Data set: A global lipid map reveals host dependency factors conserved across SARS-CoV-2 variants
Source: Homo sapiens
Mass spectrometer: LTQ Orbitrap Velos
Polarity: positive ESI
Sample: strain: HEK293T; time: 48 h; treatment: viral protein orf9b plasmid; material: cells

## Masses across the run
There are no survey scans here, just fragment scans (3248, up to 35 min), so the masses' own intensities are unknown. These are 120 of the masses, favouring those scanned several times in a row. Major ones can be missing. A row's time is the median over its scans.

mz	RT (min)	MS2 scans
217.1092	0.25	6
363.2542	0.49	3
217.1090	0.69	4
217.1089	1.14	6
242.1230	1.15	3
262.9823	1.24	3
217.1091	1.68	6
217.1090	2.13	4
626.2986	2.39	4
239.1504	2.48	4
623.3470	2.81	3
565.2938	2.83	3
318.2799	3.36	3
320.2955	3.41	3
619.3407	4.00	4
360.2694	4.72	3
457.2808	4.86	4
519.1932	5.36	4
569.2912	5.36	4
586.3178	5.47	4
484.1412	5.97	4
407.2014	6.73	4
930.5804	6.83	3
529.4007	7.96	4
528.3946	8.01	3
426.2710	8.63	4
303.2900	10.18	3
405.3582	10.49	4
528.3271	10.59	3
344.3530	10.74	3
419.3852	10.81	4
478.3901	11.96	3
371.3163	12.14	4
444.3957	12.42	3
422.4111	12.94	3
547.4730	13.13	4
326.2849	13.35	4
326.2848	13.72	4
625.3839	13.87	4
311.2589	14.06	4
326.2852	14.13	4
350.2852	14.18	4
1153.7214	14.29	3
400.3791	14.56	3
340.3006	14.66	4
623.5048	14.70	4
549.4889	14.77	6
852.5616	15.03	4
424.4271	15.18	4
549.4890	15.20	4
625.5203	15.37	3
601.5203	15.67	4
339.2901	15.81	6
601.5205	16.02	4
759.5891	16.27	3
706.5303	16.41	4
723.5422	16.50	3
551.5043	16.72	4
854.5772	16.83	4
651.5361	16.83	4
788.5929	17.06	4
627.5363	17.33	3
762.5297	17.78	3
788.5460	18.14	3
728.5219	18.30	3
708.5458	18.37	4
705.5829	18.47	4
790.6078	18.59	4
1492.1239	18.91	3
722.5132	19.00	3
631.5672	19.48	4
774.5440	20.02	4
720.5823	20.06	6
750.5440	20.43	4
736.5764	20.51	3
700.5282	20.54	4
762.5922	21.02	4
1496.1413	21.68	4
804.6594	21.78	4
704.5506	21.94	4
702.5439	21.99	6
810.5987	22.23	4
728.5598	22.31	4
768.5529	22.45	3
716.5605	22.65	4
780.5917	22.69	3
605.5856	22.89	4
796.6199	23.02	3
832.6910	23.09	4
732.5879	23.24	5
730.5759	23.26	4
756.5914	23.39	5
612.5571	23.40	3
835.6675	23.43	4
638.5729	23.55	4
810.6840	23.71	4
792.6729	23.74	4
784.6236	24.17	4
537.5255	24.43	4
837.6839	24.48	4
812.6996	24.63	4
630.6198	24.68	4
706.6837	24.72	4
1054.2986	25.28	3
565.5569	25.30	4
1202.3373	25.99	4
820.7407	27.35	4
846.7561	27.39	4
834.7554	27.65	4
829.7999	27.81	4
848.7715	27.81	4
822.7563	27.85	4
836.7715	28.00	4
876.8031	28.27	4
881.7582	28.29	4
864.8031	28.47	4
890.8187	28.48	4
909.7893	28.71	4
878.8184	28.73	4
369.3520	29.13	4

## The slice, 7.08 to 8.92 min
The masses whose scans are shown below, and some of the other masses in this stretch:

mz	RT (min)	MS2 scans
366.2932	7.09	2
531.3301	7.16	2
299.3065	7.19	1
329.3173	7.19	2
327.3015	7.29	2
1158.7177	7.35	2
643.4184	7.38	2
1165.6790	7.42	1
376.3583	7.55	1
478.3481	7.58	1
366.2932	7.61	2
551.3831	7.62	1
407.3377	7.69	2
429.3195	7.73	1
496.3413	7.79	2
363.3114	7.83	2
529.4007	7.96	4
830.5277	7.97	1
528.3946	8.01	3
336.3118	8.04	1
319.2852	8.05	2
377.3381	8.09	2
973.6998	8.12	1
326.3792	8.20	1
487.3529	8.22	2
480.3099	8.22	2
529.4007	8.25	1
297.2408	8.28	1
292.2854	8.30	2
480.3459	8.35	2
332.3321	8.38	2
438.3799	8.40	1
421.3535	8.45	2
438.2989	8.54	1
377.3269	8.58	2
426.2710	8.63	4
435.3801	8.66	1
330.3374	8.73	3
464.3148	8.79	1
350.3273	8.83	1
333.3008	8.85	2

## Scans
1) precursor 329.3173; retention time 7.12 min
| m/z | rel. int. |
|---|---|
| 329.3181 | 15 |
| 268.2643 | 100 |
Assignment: The ion is C19H41N2O2+. A better scan would help confirm this.
Candidates for C19H40N2O2 [M+H]+, with the chance of each:
N,N-dimethyl-3-(tetradecanoylamino)propan-1-amine oxide, CCCCCCCCCCCCCC(=O)NCCC[N+](C)(C)[O-] 0.23
N-[2-(2-hydroxyethylamino)ethyl]pentadecanamide, CCCCCCCCCCCCCCC(=O)NCCNCCO 0.03
none of these 0.74
Annotated peaks:
268.2643 C17H34NO+ loss of C2H7NO
329.3181 C19H41N2O2+ precursor

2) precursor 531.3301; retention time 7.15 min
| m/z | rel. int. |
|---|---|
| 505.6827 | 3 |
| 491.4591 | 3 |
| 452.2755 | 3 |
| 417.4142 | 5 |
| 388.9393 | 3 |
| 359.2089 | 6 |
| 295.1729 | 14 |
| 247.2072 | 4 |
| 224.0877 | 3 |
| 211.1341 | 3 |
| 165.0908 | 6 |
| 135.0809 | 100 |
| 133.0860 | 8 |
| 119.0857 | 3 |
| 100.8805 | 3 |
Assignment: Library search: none. No formula scored well. Low-mass fragments fit 135.0809 C9H11O+, 133.0860 C6H13O3+.

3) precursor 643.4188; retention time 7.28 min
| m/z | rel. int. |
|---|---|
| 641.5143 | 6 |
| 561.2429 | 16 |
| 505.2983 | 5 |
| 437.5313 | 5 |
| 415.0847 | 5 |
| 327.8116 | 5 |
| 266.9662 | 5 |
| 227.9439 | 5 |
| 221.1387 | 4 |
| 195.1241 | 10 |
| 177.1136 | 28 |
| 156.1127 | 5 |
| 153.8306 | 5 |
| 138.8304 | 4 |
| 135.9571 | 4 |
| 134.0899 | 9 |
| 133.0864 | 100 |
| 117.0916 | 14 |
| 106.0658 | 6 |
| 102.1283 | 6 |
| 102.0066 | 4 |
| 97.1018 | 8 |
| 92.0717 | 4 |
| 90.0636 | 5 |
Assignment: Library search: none. No formula scored well. Low-mass fragments fit 133.0864 C6H13O3+, 117.0916 C6H13O2+, 106.0658 C7H8N+, 102.1283 C6H16N+, 97.1018 C7H13+. Possible markers: 133.0864 (polyethylene glycol unit).

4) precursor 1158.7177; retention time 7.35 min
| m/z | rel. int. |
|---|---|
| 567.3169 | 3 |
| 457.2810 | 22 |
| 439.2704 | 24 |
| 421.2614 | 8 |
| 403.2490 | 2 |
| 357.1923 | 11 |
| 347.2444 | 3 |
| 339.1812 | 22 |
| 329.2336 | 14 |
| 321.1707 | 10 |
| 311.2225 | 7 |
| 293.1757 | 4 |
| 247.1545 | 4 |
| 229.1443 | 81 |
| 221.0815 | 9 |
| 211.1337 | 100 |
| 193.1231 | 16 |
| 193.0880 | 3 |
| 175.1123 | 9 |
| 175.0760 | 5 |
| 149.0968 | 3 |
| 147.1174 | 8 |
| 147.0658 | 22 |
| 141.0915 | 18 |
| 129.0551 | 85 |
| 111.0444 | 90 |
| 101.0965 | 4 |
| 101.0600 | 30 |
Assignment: Tentative composition C60H104NO20+.
Annotated peaks:
101.0600 C5H9O2+
111.0444 C6H7O2+
129.0551 C6H9O3+
141.0915 C8H13O2+
147.0658 C6H11O4+
147.1174 C11H15+
175.0760 C11H11O2+
175.1123 C12H15O+
193.1231 C12H17O2+
211.1337 C12H19O3+
221.0815 C12H13O4+
229.1443 C12H21O4+
247.1545 C12H23O5+
311.2225 C18H31O4+
321.1707 C18H25O5+
329.2336 C18H33O5+
339.1812 C18H27O6+
357.1923 C18H29O7+
439.2704 C24H39O7+
457.2810 C24H41O8+

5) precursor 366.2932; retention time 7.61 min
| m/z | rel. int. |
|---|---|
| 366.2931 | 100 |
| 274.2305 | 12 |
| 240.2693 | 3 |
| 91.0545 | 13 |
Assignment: Likely formula C23H41ClN ([M]+, ion C23H41ClN+). Likely class: Benzene and substituted derivatives.
Candidates for C23H41ClN [M]+, with the chance of each:
CCCCCCCCCCCCCC(Cl)[N+](C)(C)Cc1ccccc1 (in silico) 0.11
CCCCCCCCCCCCC(Cl)C[N+](C)(C)Cc1ccccc1 (in silico) 0.04
none of these 0.85
Annotated peaks:
91.0545 C7H7+
240.2693 C16H34N+
274.2305 C16H33ClN+ loss of C7H8
366.2931 C23H41ClN+ precursor

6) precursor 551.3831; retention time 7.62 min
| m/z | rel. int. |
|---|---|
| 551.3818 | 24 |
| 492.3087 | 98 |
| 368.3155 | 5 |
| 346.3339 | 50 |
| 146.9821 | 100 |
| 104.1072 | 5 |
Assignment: Tentative composition C32H52N2NaO4+. Another ion of the same compound would help confirm this.
Annotated peaks:
104.1072 C5H14NO+
492.3087 C29H43NNaO4+ loss of C3H9N
551.3818 C32H52N2NaO4+ precursor

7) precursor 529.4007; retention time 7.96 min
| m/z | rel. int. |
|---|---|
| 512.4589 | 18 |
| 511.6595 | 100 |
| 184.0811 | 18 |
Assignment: Tentative composition C32H53N2O4+. A better scan would help confirm this. Some main peaks are unassigned, so the spectrum may be mixed.

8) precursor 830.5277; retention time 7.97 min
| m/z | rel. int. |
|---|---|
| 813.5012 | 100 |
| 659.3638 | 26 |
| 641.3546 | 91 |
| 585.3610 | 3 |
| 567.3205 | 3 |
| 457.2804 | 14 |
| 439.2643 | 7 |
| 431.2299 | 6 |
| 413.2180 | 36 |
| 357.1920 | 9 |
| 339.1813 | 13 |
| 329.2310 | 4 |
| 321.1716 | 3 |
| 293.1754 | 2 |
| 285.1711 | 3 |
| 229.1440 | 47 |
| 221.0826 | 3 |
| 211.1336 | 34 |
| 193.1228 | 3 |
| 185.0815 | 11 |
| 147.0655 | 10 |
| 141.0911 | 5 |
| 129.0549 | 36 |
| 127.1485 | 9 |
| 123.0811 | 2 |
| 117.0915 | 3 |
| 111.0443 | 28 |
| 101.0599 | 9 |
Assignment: Tentative composition C43H76NO14+.
Annotated peaks:
101.0599 C5H9O2+
111.0443 C6H7O2+
127.1485 C9H19+
129.0549 C6H9O3+
141.0911 C8H13O2+
147.0655 C6H11O4+
185.0815 C9H13O4+
211.1336 C12H19O3+
229.1440 C12H21O4+
339.1813 C18H27O6+
357.1920 C18H29O7+
413.2180 C21H33O8+
431.2299 C21H35O9+
439.2643 C31H35O2+
457.2804 C24H41O8+
641.3546 C33H53O12+
659.3638 C33H55O13+
813.5012 C43H73O14+ loss of NH3

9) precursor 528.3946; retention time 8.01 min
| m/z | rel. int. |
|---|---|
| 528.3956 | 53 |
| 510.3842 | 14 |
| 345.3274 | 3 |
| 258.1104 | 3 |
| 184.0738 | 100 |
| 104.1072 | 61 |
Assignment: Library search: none. No formula scored well. Mass differences fit H2O to 510.3842. Low-mass fragments fit 104.1072 C5H14NO+. Possible markers: 104.1072 (choline).

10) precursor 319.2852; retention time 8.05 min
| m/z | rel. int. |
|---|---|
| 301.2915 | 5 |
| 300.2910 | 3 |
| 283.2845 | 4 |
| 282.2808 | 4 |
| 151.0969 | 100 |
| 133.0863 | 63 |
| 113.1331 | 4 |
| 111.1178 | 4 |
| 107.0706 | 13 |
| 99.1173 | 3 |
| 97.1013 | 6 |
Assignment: Likely formula C18H38O4 ([M+H]+, ion C18H39O4+). Likely class: Organooxygen compounds.
Annotated peaks:
97.1013 C7H13+
107.0706 C4H11O3+
151.0969 C6H15O4+

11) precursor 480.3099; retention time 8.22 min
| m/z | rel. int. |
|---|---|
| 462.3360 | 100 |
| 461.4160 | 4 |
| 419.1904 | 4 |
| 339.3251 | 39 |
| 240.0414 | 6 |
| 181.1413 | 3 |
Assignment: The ion is C23H47NO7P+. A better scan would help confirm this. Some main peaks are unassigned, so the spectrum may be mixed.

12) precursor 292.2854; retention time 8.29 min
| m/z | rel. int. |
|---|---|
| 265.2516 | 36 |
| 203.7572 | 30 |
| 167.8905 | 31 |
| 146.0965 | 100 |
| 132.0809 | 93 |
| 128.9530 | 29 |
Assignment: Tentative composition C16H38NO3+. Another ion of the same compound would help confirm this.

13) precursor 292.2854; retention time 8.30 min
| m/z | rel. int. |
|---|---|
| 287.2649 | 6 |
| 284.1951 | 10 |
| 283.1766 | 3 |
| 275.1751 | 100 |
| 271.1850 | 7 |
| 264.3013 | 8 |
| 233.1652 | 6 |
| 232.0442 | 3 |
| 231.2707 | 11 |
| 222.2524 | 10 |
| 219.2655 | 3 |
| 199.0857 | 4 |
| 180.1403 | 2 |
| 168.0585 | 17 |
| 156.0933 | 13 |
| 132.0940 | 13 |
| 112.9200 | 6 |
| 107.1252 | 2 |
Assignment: Tentative composition C16H38NO3+. Another ion of the same compound would help confirm this. Some main peaks are unassigned, so the spectrum may be mixed.

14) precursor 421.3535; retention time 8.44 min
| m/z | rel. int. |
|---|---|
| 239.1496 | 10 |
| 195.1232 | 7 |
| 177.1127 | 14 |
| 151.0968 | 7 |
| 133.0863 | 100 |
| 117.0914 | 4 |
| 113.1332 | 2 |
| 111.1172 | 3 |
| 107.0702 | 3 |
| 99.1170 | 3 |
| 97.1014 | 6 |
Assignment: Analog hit: Laureth-5 | CCCCCCCCCCCCOCCOCCOCCOCCOCCO | [M+H]+ | delta +14.0157 | +CH2. Formula C23H48O6, [M+H]+. The link is tentative.
Annotated peaks:
97.1014 C7H13+
99.1170 C7H15+
111.1172 C8H15+
113.1332 C8H17+
117.0914 C6H13O2+
151.0968 C6H15O4+
195.1232 C8H19O5+
239.1496 C10H23O6+

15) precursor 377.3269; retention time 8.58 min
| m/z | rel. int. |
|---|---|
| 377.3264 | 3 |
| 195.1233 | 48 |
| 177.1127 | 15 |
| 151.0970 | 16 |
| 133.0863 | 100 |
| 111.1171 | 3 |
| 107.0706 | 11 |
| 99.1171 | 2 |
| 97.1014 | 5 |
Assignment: Likely formula C21H44O5 ([M+H]+, ion C21H45O5+). Likely class: Organooxygen compounds.
Annotated peaks:
97.1014 C7H13+
107.0706 C4H11O3+
151.0970 C6H15O4+
195.1233 C8H19O5+
377.3264 C21H45O5+ precursor

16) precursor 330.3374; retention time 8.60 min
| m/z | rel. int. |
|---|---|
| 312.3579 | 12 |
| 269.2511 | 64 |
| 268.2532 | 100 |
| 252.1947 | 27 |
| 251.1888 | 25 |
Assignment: The ion is C20H44NO2+. A better scan would help confirm this. Some main peaks are unassigned, so the spectrum may be mixed.

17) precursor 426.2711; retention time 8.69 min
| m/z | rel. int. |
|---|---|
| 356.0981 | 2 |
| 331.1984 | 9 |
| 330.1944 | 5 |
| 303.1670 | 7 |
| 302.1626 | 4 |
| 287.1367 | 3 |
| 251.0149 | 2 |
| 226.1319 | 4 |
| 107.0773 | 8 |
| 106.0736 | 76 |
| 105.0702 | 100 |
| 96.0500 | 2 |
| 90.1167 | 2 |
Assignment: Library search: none. No formula scored well. Low-mass fragments fit 105.0702 C8H9+.

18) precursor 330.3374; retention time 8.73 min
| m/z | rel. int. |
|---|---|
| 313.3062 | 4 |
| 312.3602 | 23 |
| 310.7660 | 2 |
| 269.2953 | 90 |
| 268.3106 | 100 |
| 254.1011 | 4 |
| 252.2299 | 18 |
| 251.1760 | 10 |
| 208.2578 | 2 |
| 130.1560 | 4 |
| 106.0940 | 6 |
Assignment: Tentative composition C20H44NO2+. Some main peaks are unassigned, so the spectrum may be mixed.

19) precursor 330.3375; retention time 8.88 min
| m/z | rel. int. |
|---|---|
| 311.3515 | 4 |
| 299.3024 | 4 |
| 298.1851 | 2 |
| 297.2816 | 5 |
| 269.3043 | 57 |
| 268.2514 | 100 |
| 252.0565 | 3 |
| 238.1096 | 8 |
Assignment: Tentative composition C20H44NO2+. Some main peaks are unassigned, so the spectrum may be mixed.

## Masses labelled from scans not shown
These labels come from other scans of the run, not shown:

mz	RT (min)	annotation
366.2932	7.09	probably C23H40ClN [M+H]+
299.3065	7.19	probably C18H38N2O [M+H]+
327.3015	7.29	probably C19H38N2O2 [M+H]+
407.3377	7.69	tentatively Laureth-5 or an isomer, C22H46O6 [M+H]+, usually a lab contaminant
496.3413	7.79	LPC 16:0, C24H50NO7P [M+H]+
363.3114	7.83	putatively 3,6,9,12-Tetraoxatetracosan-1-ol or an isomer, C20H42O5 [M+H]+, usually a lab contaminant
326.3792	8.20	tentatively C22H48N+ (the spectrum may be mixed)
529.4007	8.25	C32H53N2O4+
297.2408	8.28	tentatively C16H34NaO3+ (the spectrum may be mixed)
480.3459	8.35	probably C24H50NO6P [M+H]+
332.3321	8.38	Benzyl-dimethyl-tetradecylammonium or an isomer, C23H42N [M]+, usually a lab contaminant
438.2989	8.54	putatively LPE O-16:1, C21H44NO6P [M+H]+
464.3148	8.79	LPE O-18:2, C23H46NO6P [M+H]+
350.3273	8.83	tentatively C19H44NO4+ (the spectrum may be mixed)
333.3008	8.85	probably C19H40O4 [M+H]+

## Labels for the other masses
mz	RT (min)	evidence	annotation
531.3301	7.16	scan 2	unknown
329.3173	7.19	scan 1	probably C19H41N2O2+
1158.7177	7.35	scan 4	tentatively C60H104NO20+
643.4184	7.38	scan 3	unknown
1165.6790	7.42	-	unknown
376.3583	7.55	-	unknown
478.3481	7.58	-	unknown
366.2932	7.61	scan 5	probably C23H41ClN [M]+
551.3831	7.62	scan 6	tentatively C32H52N2NaO4+
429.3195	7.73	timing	probably [M+Na]+ of the molecule that gives 407.3377 (tentatively Laureth-5 or an isomer), usually a lab contaminant
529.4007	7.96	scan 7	tentatively C32H53N2O4+ (the spectrum may be mixed)
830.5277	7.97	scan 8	tentatively C43H76NO14+
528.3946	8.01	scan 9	unknown
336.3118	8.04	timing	probably [M+NH4]+ of the molecule that gives 319.2852 (C18H38O4)
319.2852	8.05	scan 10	probably C18H38O4 [M+H]+
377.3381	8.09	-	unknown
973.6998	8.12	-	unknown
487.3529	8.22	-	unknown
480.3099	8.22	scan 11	probably C23H47NO7P+ (the spectrum may be mixed)
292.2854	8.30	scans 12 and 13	tentatively C16H38NO3+
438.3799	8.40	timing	probably [M+NH4]+ of the molecule that gives 421.3535 (C23H48O6)
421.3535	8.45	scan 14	probably C23H48O6 [M+H]+
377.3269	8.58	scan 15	probably C21H44O5 [M+H]+
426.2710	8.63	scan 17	unknown
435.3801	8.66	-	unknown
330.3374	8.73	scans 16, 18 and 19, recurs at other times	probably C20H44NO2+ (the spectrum may be mixed) (perhaps background, or a peak's tail)

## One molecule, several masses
- At 7.69 min, 2 masses probably come from one molecule, tentatively Laureth-5 or an isomer (C22H46O6), usually a lab contaminant: 407.3377 [M+H]+ and 429.3195 [M+Na]+.
- At 8.05 min, 2 masses probably come from one molecule, C18H38O4: 319.2852 [M+H]+ and 336.3118 [M+NH4]+.
- At 8.45 min, 2 masses probably come from one molecule, C23H48O6: 421.3535 [M+H]+ and 438.3799 [M+NH4]+.